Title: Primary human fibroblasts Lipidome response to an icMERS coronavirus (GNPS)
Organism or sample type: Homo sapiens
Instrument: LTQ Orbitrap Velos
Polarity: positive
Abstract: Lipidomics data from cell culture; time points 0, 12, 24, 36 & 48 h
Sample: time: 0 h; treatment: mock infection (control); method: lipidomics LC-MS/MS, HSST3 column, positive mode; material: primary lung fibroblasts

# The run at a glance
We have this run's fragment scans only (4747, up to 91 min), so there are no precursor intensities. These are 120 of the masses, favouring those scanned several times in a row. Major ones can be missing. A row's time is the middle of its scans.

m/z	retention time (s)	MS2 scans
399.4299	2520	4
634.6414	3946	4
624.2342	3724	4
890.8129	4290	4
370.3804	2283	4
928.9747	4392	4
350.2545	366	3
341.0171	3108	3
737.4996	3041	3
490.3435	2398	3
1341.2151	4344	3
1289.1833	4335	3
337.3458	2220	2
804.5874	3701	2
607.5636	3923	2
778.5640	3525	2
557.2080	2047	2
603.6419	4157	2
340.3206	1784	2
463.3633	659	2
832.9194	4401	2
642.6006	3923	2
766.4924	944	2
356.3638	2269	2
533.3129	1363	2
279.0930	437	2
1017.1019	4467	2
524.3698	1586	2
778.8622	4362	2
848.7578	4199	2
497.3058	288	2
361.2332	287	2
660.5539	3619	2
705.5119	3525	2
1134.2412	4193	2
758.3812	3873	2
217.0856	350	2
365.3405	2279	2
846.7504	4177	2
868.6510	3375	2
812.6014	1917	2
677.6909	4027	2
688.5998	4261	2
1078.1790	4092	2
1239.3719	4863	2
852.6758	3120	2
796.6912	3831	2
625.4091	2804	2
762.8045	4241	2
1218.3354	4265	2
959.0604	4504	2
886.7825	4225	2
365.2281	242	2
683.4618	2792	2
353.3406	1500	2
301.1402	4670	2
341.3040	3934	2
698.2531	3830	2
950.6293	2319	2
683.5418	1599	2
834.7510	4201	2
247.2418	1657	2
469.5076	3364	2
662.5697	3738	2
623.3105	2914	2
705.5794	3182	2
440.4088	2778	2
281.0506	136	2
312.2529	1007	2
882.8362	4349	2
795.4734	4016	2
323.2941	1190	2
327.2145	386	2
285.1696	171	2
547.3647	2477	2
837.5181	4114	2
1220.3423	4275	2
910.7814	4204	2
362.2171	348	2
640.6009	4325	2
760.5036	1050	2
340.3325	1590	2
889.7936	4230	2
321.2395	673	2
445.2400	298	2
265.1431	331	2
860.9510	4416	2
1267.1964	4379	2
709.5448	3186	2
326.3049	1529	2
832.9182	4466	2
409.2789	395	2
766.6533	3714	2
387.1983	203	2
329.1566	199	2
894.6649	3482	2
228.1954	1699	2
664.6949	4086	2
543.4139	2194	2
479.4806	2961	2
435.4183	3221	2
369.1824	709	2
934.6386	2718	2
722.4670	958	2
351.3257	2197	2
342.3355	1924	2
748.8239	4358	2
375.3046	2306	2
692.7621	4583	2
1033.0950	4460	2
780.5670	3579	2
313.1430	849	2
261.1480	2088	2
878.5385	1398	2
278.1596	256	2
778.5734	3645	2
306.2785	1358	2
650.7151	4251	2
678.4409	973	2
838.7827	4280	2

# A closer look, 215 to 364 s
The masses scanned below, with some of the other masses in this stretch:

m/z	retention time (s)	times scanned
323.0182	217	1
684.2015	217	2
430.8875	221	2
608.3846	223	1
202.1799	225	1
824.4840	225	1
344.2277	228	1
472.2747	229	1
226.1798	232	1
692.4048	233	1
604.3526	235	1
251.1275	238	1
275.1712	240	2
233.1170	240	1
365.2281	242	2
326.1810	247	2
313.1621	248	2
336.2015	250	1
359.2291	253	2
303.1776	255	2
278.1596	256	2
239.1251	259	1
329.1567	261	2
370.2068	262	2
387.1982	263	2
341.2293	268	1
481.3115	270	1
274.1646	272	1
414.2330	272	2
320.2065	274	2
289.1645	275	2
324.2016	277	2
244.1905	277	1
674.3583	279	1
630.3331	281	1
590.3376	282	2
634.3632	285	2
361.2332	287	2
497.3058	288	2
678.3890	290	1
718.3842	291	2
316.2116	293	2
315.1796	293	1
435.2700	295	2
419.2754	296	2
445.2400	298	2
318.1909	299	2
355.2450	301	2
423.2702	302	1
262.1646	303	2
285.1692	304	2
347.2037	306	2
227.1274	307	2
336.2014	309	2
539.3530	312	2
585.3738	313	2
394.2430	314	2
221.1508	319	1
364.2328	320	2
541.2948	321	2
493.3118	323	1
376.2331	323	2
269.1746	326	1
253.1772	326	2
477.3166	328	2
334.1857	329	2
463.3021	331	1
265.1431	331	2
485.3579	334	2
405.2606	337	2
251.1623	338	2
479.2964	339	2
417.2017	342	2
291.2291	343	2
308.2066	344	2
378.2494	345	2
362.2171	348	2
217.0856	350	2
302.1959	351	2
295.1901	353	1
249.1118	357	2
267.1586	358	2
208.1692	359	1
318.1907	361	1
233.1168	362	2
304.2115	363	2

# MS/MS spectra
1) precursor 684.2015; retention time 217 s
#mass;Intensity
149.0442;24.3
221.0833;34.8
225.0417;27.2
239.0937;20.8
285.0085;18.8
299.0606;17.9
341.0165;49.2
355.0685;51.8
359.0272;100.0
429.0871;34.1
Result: Likely siloxane background ion. Confidence 0.95.

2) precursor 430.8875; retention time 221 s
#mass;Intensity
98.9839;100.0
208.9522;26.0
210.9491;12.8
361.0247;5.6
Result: Likely inorganic or metal-containing ion. Confidence 0.80.

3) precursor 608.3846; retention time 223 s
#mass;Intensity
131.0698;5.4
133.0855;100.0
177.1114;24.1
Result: HO-PEG13-OH, OCCOCCOCCOCCOCCOCCOCCOCCOCCOCCOCCOCCOCCO; C26H54O14, [M+NH4]+. No standard was run. Confidence 0.93. Class: Organooxygen compounds.
Candidates for C26H54O14 [M+NH4]+, with the chance of each: HO-PEG13-OH, OCCOCCOCCOCCOCCOCCOCCOCCOCCOCCOCCOCCOCCO: 0.93 | something else: 0.07
Peaks: 131.0698 = C6H11O3+ | 133.0855 = C6H13O3+ (piece *CCOCCOCCO) | 177.1114 = C8H17O4+ (piece *CCOCCOCCOCCO)

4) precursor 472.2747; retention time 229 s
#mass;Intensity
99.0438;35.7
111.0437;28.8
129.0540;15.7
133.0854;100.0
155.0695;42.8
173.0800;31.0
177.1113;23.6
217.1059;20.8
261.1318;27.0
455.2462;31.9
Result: Ion C20H42NO11+, likely [M+NH4]+ of C20H38O11; structure open. Confidence 0.80.
Peaks: 99.0438 = C5H7O2+ | 111.0437 = C6H7O2+ | 129.0540 = C6H9O3+ | 133.0854 = C6H13O3+ | 155.0695 = C8H11O3+ | 173.0800 = C8H13O4+ | 177.1113 = C8H17O4+ | 217.1059 = C10H17O5+ | 455.2462 = C20H39O11+ (loss of NH3)

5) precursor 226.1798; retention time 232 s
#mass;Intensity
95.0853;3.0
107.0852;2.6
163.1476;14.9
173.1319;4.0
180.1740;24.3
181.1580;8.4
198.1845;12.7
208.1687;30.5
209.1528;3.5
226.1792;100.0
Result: The ion is C13H24NO2+. Confidence 1.00.
Peaks: 95.0853 = C7H11+ | 107.0852 = C8H11+ | 163.1476 = C12H19+ (loss of CH5NO2) | 173.1319 = C13H17+ (loss of 2 H2O + NH3) | 180.1740 = C12H22N+ (loss of CH2O2) | 181.1580 = C12H21O+ (loss of CH3NO) | 198.1845 = C12H24NO+ (loss of CO) | 208.1687 = C13H22NO+ (loss of H2O) | 209.1528 = C13H21O2+ (loss of NH3) | 226.1792 = precursor

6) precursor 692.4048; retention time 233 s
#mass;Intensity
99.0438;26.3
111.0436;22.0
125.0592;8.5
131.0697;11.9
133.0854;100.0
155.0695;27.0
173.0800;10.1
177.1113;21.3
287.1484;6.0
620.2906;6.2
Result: Best ion formula, uncertain: C30H62NO16+. Confidence 0.52.
Peaks: 99.0438 = C5H7O2+ | 111.0436 = C6H7O2+ | 125.0592 = C7H9O2+ | 131.0697 = C6H11O3+ | 133.0854 = C6H13O3+ | 155.0695 = C8H11O3+ | 173.0800 = C8H13O4+ | 177.1113 = C8H17O4+ | 287.1484 = C14H23O6+

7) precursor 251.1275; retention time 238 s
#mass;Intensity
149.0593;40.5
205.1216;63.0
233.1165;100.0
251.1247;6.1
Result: Ion C14H19O4+, likely [M+H]+ of C14H18O4; structure open. Confidence 1.00. Class: Organooxygen compounds.
Candidates for C14H18O4 [M+H]+, with the chance of each: 5-(4-ethoxyphenyl)-3-methyl-5-oxopentanoic acid, CCOc1ccc(C(=O)CC(C)CC(=O)O)cc1: 0.22 | 6-(4-ethoxyphenyl)-6-oxohexanoic acid, CCOc1ccc(C(=O)CCCCC(=O)O)cc1: 0.17 | something else: 0.61
Peaks: 149.0593 = C9H9O2+ | 205.1216 = C13H17O2+ (loss of CH2O2) | 233.1165 = C14H17O3+ (loss of H2O) | 251.1247 = precursor

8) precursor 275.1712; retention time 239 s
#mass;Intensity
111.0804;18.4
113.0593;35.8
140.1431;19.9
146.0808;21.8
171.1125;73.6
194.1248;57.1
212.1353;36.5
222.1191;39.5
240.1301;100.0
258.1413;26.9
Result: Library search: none. No formula scored well. By mass alone: 146.0808 C6H12NO3+, 140.1431 C9H18N+.

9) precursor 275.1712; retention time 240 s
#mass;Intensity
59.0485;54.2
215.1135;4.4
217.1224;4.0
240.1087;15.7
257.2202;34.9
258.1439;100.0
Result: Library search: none. No formula scored well. Precursor loses NH3 to 258.1439. By mass alone: 59.0485 C3H7O+.

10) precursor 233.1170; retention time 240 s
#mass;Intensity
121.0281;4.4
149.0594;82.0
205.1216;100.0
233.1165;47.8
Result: Elutes with scan 7, and the two masses fit one molecule, C14H18O4, as [M+H]+ there and [M+H-H2O]+ here. So this ion is probably C14H17O3+.
Peaks: 121.0281 = C7H5O2+ | 149.0594 = C9H9O2+ (loss of C5H8O) | 205.1216 = C13H17O2+ (loss of CO) | 233.1165 = precursor

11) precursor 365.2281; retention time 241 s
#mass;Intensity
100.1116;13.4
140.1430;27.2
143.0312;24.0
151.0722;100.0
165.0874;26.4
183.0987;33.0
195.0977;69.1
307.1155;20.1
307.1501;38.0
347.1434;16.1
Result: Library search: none. No formula scored well. By mass alone: 140.1430 C9H18N+, 100.1116 C6H14N+.

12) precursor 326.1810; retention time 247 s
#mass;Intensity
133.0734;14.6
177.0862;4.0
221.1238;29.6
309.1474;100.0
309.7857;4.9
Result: The ion is C13H28NO8+. This scan alone may not settle the call. Much of the strong signal is not assigned to this ion.

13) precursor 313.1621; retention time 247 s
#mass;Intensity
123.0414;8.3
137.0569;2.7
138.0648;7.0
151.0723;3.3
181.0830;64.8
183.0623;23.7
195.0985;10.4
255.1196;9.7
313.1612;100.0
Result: Ion C14H26NaO6+, likely [M+Na]+ of C14H26O6; structure open. Confidence 0.88.
Peaks: 123.0414 = C5H8NaO2+ | 137.0569 = C6H10NaO2+ | 151.0723 = C7H12NaO2+ | 181.0830 = C8H14NaO3+ | 183.0623 = C7H12NaO4+ | 195.0985 = C9H16NaO3+ | 255.1196 = C11H20NaO5+ (loss of C3H6O) | 313.1612 = precursor

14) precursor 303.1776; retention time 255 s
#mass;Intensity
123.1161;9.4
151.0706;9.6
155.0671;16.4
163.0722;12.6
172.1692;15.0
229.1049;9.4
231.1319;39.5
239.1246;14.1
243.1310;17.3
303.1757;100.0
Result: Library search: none. No formula scored well. Precursor loses C6H12O6 to 123.1161. By mass alone: 123.1161 C9H15+.

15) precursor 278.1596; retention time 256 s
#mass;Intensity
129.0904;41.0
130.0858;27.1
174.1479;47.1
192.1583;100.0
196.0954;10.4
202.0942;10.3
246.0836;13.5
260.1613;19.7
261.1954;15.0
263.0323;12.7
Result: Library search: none. Ranked ion formulas (unconfirmed): C12H24NO6+, score 0.40. Precursor loses C3H2O3 to 192.1583.

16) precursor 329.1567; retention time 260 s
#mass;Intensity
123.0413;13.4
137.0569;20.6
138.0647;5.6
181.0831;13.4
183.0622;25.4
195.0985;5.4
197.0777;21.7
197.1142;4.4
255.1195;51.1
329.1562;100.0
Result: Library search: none. Ranked ion formulas (unconfirmed): C14H26NaO7+, score 0.16.

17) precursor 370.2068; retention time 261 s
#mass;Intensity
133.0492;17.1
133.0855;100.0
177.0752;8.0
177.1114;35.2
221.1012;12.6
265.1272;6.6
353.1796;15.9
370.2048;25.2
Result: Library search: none. Ranked ion formulas (unconfirmed): C15H32NO9+, score 0.60. If right, neutral C15H28O9, [M+NH4]+. Assuming C15H32NO9+: fragment formulas: 353.1796 C15H29O9+, 265.1272 C11H21O7+, 221.1012 C9H17O6+, 177.1114 C8H17O4+, 177.0752 C7H13O5+, 133.0855 C6H13O3+, 133.0492 C5H9O4+. Precursor loses NH3 to 353.1796.

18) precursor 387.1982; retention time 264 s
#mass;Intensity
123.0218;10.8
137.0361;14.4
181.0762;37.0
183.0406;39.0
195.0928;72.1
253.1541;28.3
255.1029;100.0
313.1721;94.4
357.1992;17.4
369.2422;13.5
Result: Best ion formula, uncertain: C17H32NaO8+. This scan alone may not settle the call. Much of the strong signal is not assigned to this ion.

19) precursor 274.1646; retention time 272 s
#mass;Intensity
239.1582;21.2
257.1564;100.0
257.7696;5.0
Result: The ion is C13H24NO5+. This scan alone may not settle the call. Much of the strong signal is not assigned to this ion.

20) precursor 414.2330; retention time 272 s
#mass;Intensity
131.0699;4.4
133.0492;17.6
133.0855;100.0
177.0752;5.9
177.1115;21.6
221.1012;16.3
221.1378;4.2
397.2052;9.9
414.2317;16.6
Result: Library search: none. Ranked ion formulas (unconfirmed): C17H36NO10+, score 0.73. If right, neutral C17H32O10, [M+NH4]+. Assuming C17H36NO10+: fragment formulas: 397.2052 C17H33O10+, 221.1378 C10H21O5+, 221.1012 C9H17O6+, 177.1115 C8H17O4+, 177.0752 C7H13O5+, 133.0855 C6H13O3+, 133.0492 C5H9O4+, 131.0699 C6H11O3+.

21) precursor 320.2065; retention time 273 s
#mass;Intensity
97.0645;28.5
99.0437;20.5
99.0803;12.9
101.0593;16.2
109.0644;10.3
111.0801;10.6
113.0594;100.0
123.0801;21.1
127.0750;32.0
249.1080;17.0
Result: Ion C15H30NO6+, likely [M+NH4]+ of C15H26O6; structure open. Confidence 0.94.
Candidates for C15H26O6 [M+NH4]+, with the chance of each: CC1(C)OCC(C2OC(C)(C)OC2C2COC(C)(C)O2)O1: 0.21 | something else: 0.79
Peaks: 97.0645 = C6H9O+ | 99.0437 = C5H7O2+ | 99.0803 = C6H11O+ | 101.0593 = C5H9O2+ | 109.0644 = C7H9O+ | 111.0801 = C7H11O+ | 113.0594 = C6H9O2+ | 123.0801 = C8H11O+ | 127.0750 = C7H11O2+

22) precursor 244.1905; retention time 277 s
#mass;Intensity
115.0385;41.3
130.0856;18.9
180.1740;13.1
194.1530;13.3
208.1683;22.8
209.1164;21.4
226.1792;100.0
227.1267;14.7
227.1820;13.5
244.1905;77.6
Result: Ion C13H26NO3+, likely [M+H]+ of C13H25NO3; structure open. Confidence 0.84.
Peaks: 115.0385 = C5H7O3+ | 130.0856 = C6H12NO2+ | 180.1740 = C12H22N+ (loss of CH2O2 + H2O) | 194.1530 = C12H20NO+ | 208.1683 = C13H22NO+ (loss of 2 H2O) | 226.1792 = C13H24NO2+ (loss of H2O) | 244.1905 = precursor

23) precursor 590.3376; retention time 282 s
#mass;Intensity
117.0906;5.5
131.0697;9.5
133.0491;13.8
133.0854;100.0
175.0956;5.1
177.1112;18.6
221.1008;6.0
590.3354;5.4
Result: Ion C25H52NO14+, likely [M+NH4]+ of C25H48O14; structure open. Confidence 0.96.
Candidates, with the chance of each: C=COCCOCCOCCOCCOCCOCCOCCOCCOCCOCCOCCOC(=O)O as [M+NH4]+ (in silico): 0.07 | NCCOCCOCCOCCOCCOCCOCCOCCOCCOCCOCCOCCOC(=O)O as [M+H]+: 0.06 | C=COC(=O)OCCOCCOCCOCCOCCOCCOCCOCCOCCOCCOCCO as [M+NH4]+ (in silico): 0.04 | something else: 0.83
Peaks: 117.0906 = C6H13O2+ | 131.0697 = C6H11O3+ | 133.0491 = C5H9O4+ | 133.0854 = C6H13O3+ | 175.0956 = C8H15O4+ | 177.1112 = C8H17O4+ | 221.1008 = C9H17O6+ | 590.3354 = precursor

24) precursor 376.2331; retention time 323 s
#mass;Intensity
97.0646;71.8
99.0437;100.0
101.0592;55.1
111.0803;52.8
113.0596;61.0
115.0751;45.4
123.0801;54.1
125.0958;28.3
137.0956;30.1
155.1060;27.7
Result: The ion is C18H34NO7+. Confidence 0.98.
Peaks: 97.0646 = C6H9O+ | 99.0437 = C5H7O2+ | 101.0592 = C5H9O2+ | 111.0803 = C7H11O+ | 113.0596 = C6H9O2+ | 115.0751 = C6H11O2+ | 123.0801 = C8H11O+ | 125.0958 = C8H13O+ | 137.0956 = C9H13O+ | 155.1060 = C9H15O2+

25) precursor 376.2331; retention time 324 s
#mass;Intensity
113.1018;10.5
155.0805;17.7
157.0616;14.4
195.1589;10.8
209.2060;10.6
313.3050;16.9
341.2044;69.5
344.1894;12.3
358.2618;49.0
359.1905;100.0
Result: The ion is C18H34NO7+. This scan alone may not settle the call. Much of the strong signal is not assigned to this ion.

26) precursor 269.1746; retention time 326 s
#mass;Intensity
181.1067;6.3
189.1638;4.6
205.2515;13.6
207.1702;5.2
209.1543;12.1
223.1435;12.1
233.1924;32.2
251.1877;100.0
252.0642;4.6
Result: The ion is C15H25O4+. This scan alone may not settle the call. Much of the strong signal is not assigned to this ion.

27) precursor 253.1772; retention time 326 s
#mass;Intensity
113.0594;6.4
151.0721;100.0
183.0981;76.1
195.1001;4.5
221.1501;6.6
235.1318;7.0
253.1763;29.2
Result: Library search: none. No formula scored well.

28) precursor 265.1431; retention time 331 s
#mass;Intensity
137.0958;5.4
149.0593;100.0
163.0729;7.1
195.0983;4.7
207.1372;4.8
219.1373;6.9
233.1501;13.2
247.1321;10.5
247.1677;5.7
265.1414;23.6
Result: Ion C15H21O4+, likely [M+H]+ of C15H20O4; structure open. Confidence 0.94.
Peaks: 137.0958 = C9H13O+ | 149.0593 = C9H9O2+ | 207.1372 = C13H19O2+ (loss of C2H2O2) | 219.1373 = C14H19O2+ (loss of CH2O2) | 247.1321 = C15H19O3+ (loss of H2O) | 265.1414 = precursor

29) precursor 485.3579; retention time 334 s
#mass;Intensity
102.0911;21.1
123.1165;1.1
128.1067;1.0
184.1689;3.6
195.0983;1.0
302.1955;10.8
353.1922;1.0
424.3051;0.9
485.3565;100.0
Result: Ion C26H49N2O6+, likely [M+H]+ of C26H48N2O6; structure open. Confidence 0.95.
Candidates for C26H48N2O6 [M+H]+, with the chance of each: CC1(C)CC(OC(=O)CCC(=O)OC2CC(C)(C)N(CCO)C(C)(C)C2)CC(C)(C)N1CCO: 0.49 | CCON1C(C)(C)CC(OC(=O)CCC(=O)OC2CC(C)(C)N(OCC)C(C)(C)C2)CC1(C)C: 0.08 | something else: 0.43
Peaks: 102.0911 = C5H12NO+ | 123.1165 = C9H15+ | 128.1067 = C7H14NO+ | 184.1689 = C11H22NO+ | 195.0983 = C6H15N2O5+ | 302.1955 = C15H28NO5+ | 424.3051 = C24H42NO5+ (loss of C2H7NO) | 485.3565 = precursor

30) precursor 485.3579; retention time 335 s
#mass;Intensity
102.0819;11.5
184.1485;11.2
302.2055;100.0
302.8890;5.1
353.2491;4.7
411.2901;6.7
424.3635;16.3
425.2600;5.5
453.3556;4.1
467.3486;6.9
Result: The ion is C26H49N2O6+. This scan alone may not settle the call. Much of the strong signal is not assigned to this ion.

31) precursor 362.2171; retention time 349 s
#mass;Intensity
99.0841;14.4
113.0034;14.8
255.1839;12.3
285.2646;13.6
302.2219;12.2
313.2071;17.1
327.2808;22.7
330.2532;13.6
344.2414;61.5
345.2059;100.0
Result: Best ion formula, uncertain: C17H32NO7+. This scan alone may not settle the call. Much of the strong signal is not assigned to this ion.

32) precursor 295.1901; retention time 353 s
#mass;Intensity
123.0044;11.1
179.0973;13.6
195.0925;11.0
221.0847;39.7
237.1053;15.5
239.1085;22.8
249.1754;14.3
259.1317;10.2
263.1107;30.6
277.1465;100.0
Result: The ion is C17H27O4+. This scan alone may not settle the call. Much of the strong signal is not assigned to this ion.

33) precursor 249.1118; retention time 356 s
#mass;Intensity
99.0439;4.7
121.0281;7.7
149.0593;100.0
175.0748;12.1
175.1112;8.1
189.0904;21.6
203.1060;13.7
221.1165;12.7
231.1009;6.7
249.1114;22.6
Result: The ion is C14H17O4+. Confidence 1.00.
Peaks: 99.0439 = C5H7O2+ | 121.0281 = C7H5O2+ | 149.0593 = C9H9O2+ | 175.0748 = C11H11O2+ (loss of C3H6O2) | 175.1112 = C12H15O+ (loss of C2H2O3) | 189.0904 = C12H13O2+ (loss of C2H4O2) | 203.1060 = C13H15O2+ (loss of CH2O2) | 221.1165 = C13H17O3+ (loss of CO) | 231.1009 = C14H15O3+ (loss of H2O) | 249.1114 = precursor

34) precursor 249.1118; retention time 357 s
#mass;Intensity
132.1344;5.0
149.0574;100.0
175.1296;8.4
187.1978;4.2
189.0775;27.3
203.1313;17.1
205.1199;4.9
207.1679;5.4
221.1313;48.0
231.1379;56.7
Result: Best ion formula, uncertain: C14H17O4+. This scan alone may not settle the call. Much of the strong signal is not assigned to this ion.

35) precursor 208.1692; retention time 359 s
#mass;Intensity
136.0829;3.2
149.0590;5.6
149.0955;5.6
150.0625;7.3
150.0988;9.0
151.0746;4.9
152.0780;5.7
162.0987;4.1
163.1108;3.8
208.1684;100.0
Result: Best ion formula, uncertain: C13H22NO+.

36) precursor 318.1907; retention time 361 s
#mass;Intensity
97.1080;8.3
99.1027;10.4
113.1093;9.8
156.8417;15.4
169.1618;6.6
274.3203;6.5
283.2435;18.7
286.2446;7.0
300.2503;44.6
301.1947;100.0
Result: The ion is C15H28NO6+. This scan alone may not settle the call.

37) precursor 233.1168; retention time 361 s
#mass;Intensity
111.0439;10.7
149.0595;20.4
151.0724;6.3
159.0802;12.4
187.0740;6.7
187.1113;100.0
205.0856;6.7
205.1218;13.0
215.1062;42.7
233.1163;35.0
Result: The ion is C14H17O3+. Confidence 0.99.
Peaks: 111.0439 = C6H7O2+ | 149.0595 = C9H9O2+ (loss of C5H8O) | 159.0802 = C11H11O+ (loss of C3H6O2) | 187.0740 = C12H11O2+ (loss of C2H6O) | 187.1113 = C13H15O+ (loss of CH2O2) | 205.0856 = C12H13O3+ (loss of C2H4) | 205.1218 = C13H17O2+ (loss of CO) | 215.1062 = C14H15O2+ (loss of H2O) | 233.1163 = precursor

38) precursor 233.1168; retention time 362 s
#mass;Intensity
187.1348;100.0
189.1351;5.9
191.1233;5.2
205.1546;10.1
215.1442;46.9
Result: The ion is C14H17O3+. This scan alone may not settle the call. Much of the strong signal is not assigned to this ion.

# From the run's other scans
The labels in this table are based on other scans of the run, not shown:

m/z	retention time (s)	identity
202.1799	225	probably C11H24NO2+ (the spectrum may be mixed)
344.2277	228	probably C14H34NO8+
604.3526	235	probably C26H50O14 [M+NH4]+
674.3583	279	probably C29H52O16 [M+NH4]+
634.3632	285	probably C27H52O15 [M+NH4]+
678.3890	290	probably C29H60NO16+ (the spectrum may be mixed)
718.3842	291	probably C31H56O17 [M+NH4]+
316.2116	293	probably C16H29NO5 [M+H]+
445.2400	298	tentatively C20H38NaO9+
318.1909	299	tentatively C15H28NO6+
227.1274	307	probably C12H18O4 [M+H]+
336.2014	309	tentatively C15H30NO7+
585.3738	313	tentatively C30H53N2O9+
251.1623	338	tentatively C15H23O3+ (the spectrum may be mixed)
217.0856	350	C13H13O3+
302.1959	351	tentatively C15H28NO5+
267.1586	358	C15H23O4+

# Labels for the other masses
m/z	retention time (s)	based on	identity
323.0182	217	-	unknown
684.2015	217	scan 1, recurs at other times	probably a siloxane background ion (perhaps background, or a peak's tail)
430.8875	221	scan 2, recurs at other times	probably an inorganic or metal-containing ion (perhaps background, or a peak's tail)
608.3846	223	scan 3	HO-PEG13-OH, C26H54O14 [M+NH4]+, usually a lab contaminant
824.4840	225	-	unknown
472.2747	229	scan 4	probably C20H38O11 [M+NH4]+
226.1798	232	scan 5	C13H24NO2+
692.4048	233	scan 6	tentatively C30H62NO16+
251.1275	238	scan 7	probably C14H18O4 [M+H]+
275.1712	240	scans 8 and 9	unknown
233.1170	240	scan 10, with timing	probably [M+H-H2O]+ of the molecule that gives 251.1275 (C14H18O4)
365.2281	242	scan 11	unknown
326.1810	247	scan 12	probably C13H28NO8+ (the spectrum may be mixed)
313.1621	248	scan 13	probably C14H26O6 [M+Na]+
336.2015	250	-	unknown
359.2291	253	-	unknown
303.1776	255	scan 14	unknown
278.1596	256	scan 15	unknown
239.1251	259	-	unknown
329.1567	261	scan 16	unknown
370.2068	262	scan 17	unknown
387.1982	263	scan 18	tentatively C17H32NaO8+ (the spectrum may be mixed)
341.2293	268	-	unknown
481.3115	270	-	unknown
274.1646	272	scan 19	probably C13H24NO5+ (the spectrum may be mixed)
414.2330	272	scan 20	unknown
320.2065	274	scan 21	probably C15H26O6 [M+NH4]+
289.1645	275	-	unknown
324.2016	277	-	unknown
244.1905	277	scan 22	probably C13H25NO3 [M+H]+
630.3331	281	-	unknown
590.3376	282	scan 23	probably C25H48O14 [M+NH4]+
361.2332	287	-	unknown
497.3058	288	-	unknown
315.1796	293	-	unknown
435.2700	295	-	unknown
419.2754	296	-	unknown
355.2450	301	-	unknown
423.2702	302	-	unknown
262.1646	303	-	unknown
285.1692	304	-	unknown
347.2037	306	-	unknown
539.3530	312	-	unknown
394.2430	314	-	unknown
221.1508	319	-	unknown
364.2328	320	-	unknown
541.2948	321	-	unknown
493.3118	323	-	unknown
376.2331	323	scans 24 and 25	C18H34NO7+
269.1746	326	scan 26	probably C15H25O4+ (the spectrum may be mixed)
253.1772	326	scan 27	unknown
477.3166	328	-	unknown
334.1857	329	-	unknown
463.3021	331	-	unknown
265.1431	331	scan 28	probably C15H20O4 [M+H]+
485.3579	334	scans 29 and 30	probably C26H48N2O6 [M+H]+
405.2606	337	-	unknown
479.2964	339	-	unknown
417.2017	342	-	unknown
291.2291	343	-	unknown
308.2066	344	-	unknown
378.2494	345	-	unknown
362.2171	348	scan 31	tentatively C17H32NO7+ (the spectrum may be mixed)
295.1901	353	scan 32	probably C17H27O4+ (the spectrum may be mixed)
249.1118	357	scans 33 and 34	C14H17O4+
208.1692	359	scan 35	tentatively C13H22NO+
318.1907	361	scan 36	probably C15H28NO6+
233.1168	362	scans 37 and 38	C14H17O3+
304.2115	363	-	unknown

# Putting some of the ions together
- At 238 s, 2 masses probably come from one molecule, C14H18O4: 251.1275 [M+H]+ and 233.1170 [M+H-H2O]+.